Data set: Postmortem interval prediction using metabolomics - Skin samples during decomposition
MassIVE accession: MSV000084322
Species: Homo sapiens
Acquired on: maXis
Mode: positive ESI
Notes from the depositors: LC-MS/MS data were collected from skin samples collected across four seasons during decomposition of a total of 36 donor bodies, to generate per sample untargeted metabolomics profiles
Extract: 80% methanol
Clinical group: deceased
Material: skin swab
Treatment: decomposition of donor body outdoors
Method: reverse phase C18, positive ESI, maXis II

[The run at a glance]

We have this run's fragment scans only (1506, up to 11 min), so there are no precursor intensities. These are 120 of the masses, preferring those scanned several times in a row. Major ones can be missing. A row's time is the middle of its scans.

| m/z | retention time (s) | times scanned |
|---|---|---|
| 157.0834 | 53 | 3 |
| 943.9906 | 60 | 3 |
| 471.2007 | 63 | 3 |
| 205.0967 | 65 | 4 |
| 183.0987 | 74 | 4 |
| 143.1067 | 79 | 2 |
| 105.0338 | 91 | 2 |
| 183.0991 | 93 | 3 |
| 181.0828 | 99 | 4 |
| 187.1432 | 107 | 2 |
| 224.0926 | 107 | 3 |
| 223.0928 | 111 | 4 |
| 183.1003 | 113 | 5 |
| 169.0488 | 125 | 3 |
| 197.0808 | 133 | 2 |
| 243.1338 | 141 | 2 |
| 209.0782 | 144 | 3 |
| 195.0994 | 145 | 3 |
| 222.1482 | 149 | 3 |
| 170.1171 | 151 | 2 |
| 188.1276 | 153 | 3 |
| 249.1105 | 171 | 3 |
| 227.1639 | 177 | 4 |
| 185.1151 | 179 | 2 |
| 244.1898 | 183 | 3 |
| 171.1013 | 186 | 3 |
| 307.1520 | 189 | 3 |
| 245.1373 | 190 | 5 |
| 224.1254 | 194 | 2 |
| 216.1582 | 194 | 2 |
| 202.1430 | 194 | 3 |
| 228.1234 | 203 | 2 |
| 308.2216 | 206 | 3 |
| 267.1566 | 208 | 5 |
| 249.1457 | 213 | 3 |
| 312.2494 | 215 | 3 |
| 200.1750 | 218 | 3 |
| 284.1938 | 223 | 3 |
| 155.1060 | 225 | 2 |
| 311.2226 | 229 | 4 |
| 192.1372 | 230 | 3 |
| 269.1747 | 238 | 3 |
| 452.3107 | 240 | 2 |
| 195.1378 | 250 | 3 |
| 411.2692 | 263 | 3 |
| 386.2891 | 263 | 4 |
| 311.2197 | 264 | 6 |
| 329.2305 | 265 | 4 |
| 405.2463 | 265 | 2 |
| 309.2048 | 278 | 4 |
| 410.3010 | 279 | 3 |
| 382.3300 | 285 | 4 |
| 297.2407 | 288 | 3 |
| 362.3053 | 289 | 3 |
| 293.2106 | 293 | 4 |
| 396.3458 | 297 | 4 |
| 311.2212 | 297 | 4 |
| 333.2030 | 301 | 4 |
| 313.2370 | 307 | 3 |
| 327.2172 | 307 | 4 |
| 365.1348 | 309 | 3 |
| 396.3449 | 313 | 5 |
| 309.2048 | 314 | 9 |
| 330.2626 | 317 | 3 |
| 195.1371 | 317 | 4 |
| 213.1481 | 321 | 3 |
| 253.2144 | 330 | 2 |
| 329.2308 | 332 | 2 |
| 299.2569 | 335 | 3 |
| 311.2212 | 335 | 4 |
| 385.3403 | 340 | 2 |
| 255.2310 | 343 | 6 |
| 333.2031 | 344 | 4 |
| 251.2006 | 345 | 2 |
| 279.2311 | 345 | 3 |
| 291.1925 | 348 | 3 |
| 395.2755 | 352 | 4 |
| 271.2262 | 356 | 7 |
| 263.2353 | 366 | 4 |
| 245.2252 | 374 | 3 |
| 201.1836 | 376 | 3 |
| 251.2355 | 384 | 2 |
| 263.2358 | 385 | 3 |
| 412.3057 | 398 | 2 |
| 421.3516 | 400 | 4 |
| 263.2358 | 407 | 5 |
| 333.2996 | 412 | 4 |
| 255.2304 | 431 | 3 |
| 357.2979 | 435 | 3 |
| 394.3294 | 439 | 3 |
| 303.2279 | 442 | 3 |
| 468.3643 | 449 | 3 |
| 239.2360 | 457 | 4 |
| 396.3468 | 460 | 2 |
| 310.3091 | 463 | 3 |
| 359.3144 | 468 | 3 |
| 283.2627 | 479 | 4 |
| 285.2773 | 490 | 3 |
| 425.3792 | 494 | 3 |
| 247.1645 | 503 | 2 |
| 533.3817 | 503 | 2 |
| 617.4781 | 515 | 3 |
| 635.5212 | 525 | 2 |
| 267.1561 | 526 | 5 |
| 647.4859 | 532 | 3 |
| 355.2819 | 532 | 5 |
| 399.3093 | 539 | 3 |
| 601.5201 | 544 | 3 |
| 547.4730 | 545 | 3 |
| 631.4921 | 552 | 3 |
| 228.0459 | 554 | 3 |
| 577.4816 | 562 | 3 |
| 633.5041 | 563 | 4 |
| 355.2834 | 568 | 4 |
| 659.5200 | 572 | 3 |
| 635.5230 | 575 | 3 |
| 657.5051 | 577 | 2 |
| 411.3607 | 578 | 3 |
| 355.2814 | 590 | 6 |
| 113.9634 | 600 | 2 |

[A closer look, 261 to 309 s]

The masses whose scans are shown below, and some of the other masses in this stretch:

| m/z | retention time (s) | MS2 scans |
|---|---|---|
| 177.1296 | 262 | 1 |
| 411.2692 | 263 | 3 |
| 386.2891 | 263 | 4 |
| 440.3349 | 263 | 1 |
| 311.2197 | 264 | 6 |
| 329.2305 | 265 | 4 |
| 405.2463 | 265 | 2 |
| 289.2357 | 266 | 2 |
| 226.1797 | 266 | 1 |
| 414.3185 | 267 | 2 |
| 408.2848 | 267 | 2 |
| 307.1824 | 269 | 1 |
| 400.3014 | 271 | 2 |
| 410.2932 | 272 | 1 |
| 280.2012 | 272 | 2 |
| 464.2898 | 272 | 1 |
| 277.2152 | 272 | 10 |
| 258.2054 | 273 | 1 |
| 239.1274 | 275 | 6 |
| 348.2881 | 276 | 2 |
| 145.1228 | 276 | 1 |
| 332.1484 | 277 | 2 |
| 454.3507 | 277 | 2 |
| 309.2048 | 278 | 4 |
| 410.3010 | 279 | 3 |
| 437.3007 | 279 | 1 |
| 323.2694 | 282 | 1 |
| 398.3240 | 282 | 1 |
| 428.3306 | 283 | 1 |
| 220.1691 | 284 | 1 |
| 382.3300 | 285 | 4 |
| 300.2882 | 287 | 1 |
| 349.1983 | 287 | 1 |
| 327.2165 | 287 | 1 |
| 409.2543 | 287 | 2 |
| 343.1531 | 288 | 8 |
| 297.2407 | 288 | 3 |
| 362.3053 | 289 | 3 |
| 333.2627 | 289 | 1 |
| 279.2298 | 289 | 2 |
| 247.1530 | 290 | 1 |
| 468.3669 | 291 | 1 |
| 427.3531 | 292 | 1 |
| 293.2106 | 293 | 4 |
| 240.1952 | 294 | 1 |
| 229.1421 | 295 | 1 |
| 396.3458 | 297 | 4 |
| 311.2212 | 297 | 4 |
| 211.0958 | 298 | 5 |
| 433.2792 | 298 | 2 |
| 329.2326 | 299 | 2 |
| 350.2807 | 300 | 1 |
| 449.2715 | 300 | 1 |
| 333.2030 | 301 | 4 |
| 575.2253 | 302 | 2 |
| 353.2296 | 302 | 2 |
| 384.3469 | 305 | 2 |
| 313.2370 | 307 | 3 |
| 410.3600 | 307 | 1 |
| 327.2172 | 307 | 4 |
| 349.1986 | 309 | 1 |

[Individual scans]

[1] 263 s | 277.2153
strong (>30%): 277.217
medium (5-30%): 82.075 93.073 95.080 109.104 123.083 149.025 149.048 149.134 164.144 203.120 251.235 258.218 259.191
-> Best ion formula, uncertain: C18H29O2+. A better scan would help confirm this.

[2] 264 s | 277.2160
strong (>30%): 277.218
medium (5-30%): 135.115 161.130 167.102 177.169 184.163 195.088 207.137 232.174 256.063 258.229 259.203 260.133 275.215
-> The ion is C18H29O2+. A better scan would help confirm this.

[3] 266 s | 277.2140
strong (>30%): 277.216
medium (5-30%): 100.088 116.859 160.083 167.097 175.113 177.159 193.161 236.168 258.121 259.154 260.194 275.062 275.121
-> Best ion formula, uncertain: C18H29O2+. A better scan would help confirm this. Much of the strong signal is not assigned to this ion.

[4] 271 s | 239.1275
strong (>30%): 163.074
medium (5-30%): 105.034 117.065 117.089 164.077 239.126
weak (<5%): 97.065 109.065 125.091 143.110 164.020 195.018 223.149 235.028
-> C13H19O4+; most likely C13H18O4 as [M+H]+. No structure assigned. Likely class: Benzene and substituted derivatives. A better scan would help confirm this.
Ranked candidates for C13H18O4 [M+H]+:
0.17 1-(2-hydroxypropoxy)propan-2-yl benzoate, CC(O)COCC(C)OC(=O)c1ccccc1
0.08 1-(1-hydroxypropan-2-yloxy)propan-2-yl benzoate, CC(CO)OCC(C)OC(=O)c1ccccc1
0.08 2-(2-hydroxypropoxy)propyl benzoate, CC(O)COC(C)COC(=O)c1ccccc1
0.05 3-(3-hydroxypropoxy)propyl benzoate, O=C(OCCCOCCCO)c1ccccc1
0.04 2-(1-hydroxypropan-2-yloxy)propyl benzoate, CC(CO)OC(C)COC(=O)c1ccccc1
0.58 not listed
Assigned peaks:
97.065 = C6H9O+
105.034 = C7H5O+
117.089 = C6H13O2+
163.074 = C10H11O2+ (loss of C3H8O2)
239.126 = precursor

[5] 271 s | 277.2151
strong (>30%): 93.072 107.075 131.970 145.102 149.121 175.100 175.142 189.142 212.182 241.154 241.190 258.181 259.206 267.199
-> The ion is C18H29O2+. A better scan would help confirm this.

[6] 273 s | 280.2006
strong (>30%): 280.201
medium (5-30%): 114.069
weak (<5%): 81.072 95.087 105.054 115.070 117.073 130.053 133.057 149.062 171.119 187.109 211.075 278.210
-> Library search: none. No confident formula. Small ions: 95.087 C7H11+.

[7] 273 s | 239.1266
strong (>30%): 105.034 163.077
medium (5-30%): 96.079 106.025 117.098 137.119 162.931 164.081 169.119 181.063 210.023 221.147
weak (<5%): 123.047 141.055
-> C13H19O4+; most likely C13H18O4 as [M+H]+. No structure assigned. Likely class: Benzene and substituted derivatives. A better scan would help confirm this.
Assigned peaks:
105.034 = C7H5O+
141.055 = C7H9O3+ (loss of C6H10O)
163.077 = C10H11O2+ (loss of C3H8O2)

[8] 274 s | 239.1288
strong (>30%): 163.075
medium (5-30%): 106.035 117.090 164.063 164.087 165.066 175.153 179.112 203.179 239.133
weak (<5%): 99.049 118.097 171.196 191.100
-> C13H19O4+; most likely C13H18O4 as [M+H]+. No structure assigned. Likely class: Benzene and substituted derivatives. A better scan would help confirm this.
Ranked candidates for C13H18O4 [M+H]+:
0.29 1-(2-hydroxypropoxy)propan-2-yl benzoate, CC(O)COCC(C)OC(=O)c1ccccc1
0.06 1-(1-hydroxypropan-2-yloxy)propan-2-yl benzoate, CC(CO)OCC(C)OC(=O)c1ccccc1
0.65 not listed
Assigned peaks:
117.090 = C6H13O2+
163.075 = C10H11O2+ (loss of C3H8O2)

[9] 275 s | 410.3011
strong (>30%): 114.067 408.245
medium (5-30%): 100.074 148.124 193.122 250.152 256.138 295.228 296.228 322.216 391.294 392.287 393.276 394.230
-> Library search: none. No confident formula. Neutral losses: NH3 to 393.276.

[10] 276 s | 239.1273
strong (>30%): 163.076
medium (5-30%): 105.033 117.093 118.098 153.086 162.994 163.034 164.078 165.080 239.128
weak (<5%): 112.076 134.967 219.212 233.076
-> C13H19O4+; most likely C13H18O4 as [M+H]+. No structure assigned. Likely class: Benzene and substituted derivatives. A better scan would help confirm this.
Ranked candidates for C13H18O4 [M+H]+:
0.17 1-(2-hydroxypropoxy)propan-2-yl benzoate, CC(O)COCC(C)OC(=O)c1ccccc1
0.08 1-(1-hydroxypropan-2-yloxy)propan-2-yl benzoate, CC(CO)OCC(C)OC(=O)c1ccccc1
0.08 2-(2-hydroxypropoxy)propyl benzoate, CC(O)COC(C)COC(=O)c1ccccc1
0.05 3-(3-hydroxypropoxy)propyl benzoate, O=C(OCCCOCCCO)c1ccccc1
0.04 2-(1-hydroxypropan-2-yloxy)propyl benzoate, CC(CO)OC(C)COC(=O)c1ccccc1
0.58 not listed
Assigned peaks:
105.033 = C7H5O+
117.093 = C6H13O2+
163.076 = C10H11O2+ (loss of C3H8O2)
239.128 = precursor

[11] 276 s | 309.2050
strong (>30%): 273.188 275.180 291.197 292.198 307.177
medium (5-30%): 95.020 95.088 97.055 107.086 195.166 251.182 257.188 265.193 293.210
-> Best ion formula, uncertain: C18H29O4+. A better scan would help confirm this.

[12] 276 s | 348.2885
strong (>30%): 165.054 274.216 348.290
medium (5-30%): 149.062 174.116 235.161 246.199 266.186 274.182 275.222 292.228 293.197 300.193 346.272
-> Best ion formula, uncertain: C22H38NO2+. A better scan would help confirm this.

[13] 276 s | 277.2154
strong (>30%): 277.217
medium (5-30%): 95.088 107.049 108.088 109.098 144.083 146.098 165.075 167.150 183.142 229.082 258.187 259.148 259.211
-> Best ion formula, uncertain: C18H29O2+.

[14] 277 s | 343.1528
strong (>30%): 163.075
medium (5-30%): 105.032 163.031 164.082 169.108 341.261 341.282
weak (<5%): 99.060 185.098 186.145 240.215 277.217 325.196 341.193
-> Tentatively Di(propylene glycol) dibenzoate, CC(COCC(C)OC(=O)c1ccccc1)OC(=O)c1ccccc1 (C20H22O5, [M+H]+).
Ranked candidates for C20H22O5 [M+H]+:
0.60 Di(propylene glycol) dibenzoate, CC(COCC(C)OC(=O)c1ccccc1)OC(=O)c1ccccc1
0.04 2-(2-benzoyloxypropoxy)propyl benzoate, CC(COC(=O)c1ccccc1)OCC(C)OC(=O)c1ccccc1
0.36 not listed
Assigned peaks:
105.032 = C7H5O+
163.075 = C10H11O2+
185.098 = C13H13O+

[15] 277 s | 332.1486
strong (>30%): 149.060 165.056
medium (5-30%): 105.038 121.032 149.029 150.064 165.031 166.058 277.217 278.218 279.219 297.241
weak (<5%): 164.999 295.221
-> Best ion formula, uncertain: C18H22NO5+.
Assigned peaks:
149.060 = C9H9O2+
165.056 = C9H9O3+

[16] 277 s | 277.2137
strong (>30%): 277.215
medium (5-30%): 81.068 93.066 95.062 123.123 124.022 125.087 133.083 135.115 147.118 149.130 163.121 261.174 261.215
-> Best ion formula, uncertain: C18H29O2+. A better scan would help confirm this.

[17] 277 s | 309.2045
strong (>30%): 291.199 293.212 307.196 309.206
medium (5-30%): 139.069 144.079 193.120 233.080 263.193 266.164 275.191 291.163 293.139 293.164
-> Best ion formula, uncertain: C18H29O4+. A better scan would help confirm this.

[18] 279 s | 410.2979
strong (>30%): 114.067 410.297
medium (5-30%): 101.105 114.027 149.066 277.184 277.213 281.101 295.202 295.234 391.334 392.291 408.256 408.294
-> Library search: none. No confident formula. Neutral losses: H2O to 392.291.

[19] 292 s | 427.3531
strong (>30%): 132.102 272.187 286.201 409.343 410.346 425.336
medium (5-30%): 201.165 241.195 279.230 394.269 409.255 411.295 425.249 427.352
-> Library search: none. Formula candidates: C24H47N2O4+, score 0.90. Top candidate: [M+H]+ of C24H46N2O4. If C24H47N2O4+: assigned ions: 409.343 C24H45N2O3+, 286.201 C15H28NO4+, 272.187 C14H26NO4+, 201.165 C15H21+, 132.102 C6H14NO2+. Neutral losses: H2O to 409.343.

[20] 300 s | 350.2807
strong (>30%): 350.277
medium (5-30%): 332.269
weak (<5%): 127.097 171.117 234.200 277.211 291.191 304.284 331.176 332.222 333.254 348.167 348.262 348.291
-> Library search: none. Formula candidates: C20H36N3O2+, score 0.70. Top candidate: [M+H]+ of C20H35N3O2. If C20H36N3O2+: fragments: 333.254 C20H33N2O2+, 332.269 C20H34N3O+, 171.117 C13H15+. Neutral losses: NH3 to 333.254, H2O to 332.269.

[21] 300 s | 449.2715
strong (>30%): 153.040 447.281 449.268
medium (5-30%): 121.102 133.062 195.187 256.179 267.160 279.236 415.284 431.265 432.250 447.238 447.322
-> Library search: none. No confident formula. Neutral losses: NH3 to 432.250, H2O to 431.265, H2S to 415.284.

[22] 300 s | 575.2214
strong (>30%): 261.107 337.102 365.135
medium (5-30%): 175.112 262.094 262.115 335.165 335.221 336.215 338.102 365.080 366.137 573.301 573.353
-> C31H36NaO9+; most likely C31H36O9 as [M+Na]+. No structure assigned.
Assigned peaks:
175.112 = C12H15O+
261.107 = C13H18NaO4+
337.102 = C18H18NaO5+

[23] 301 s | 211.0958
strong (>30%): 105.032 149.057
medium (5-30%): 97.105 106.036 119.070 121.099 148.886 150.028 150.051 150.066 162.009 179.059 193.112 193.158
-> The ion is C11H15O4+. A better scan would help confirm this. Much of the strong signal is not assigned to this ion.

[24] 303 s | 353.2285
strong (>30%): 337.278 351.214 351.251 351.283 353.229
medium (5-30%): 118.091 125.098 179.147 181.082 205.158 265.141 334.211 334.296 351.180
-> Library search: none. No confident formula. Small ions: 125.098 C8H13O+.

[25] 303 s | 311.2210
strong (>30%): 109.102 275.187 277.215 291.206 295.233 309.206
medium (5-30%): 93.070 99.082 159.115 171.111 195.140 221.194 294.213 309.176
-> Best ion formula, uncertain: C18H31O4+. A better scan would help confirm this. Much of the strong signal is not assigned to this ion.

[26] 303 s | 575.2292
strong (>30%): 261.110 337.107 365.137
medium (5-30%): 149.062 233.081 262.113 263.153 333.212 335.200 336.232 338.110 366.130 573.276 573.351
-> C31H36NaO9+; most likely C31H36O9 as [M+Na]+. No structure assigned. A better scan would help confirm this.
Assigned peaks:
149.062 = C9H9O2+
233.081 = C13H13O4+

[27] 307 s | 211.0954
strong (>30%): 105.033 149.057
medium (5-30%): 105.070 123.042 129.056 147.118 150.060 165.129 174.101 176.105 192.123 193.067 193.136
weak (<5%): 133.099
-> The ion is C11H15O4+. A better scan would help confirm this. Much of the strong signal is not assigned to this ion.

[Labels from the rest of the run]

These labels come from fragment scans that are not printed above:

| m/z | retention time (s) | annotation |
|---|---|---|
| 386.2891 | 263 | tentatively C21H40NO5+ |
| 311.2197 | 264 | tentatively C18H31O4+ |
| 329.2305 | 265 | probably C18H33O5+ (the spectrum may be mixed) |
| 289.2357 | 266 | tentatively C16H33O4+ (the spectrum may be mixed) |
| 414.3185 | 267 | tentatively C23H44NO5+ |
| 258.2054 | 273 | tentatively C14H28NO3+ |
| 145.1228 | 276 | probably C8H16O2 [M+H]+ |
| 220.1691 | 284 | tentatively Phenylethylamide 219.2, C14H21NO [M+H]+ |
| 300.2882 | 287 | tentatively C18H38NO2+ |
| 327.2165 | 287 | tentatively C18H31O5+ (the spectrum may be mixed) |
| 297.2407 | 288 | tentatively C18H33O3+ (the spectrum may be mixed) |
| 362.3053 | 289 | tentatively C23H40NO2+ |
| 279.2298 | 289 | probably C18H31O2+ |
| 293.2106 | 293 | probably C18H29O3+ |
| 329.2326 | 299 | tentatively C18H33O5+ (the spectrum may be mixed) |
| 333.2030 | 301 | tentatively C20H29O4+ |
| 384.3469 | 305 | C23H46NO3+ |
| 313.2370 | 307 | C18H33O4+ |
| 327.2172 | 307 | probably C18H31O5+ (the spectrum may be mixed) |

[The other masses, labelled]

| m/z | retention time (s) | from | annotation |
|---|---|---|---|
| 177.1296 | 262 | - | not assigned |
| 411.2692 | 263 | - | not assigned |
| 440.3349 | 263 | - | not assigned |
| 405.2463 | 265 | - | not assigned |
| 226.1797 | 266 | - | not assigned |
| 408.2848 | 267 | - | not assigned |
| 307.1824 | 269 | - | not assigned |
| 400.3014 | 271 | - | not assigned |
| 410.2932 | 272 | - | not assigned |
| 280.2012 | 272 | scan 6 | not assigned |
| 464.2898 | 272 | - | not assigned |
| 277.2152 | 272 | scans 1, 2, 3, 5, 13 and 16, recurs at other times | tentatively C18H29O2+ (perhaps background, or a peak's tail) |
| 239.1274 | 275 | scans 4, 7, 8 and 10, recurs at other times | probably C13H18O4 [M+H]+ (perhaps background, or a peak's tail) |
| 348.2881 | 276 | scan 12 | tentatively C22H38NO2+ |
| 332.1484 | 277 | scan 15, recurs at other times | tentatively C18H22NO5+ (perhaps background, or a peak's tail) |
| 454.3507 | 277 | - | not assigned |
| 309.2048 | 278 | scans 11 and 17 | tentatively C18H29O4+ |
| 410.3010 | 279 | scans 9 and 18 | not assigned |
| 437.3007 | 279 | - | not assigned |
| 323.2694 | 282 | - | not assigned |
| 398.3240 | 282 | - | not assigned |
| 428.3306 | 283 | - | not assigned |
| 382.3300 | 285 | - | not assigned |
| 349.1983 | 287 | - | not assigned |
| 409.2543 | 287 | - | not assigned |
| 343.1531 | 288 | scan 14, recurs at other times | tentatively Di(propylene glycol) dibenzoate, C20H22O5 [M+H]+, usually a lab contaminant (perhaps background, or a peak's tail) |
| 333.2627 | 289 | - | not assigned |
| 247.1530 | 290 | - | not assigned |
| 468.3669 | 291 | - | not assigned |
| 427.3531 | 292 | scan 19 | not assigned |
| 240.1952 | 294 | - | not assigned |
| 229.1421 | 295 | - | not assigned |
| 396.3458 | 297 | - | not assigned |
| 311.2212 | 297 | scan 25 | tentatively C18H31O4+ (the spectrum may be mixed) |
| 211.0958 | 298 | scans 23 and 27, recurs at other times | probably C11H15O4+ (the spectrum may be mixed) (perhaps background, or a peak's tail) |
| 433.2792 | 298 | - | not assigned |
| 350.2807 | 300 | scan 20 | not assigned |
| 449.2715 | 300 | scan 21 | not assigned |
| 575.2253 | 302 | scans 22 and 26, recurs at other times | probably C31H36O9 [M+Na]+ (perhaps background, or a peak's tail) |
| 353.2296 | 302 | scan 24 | not assigned |
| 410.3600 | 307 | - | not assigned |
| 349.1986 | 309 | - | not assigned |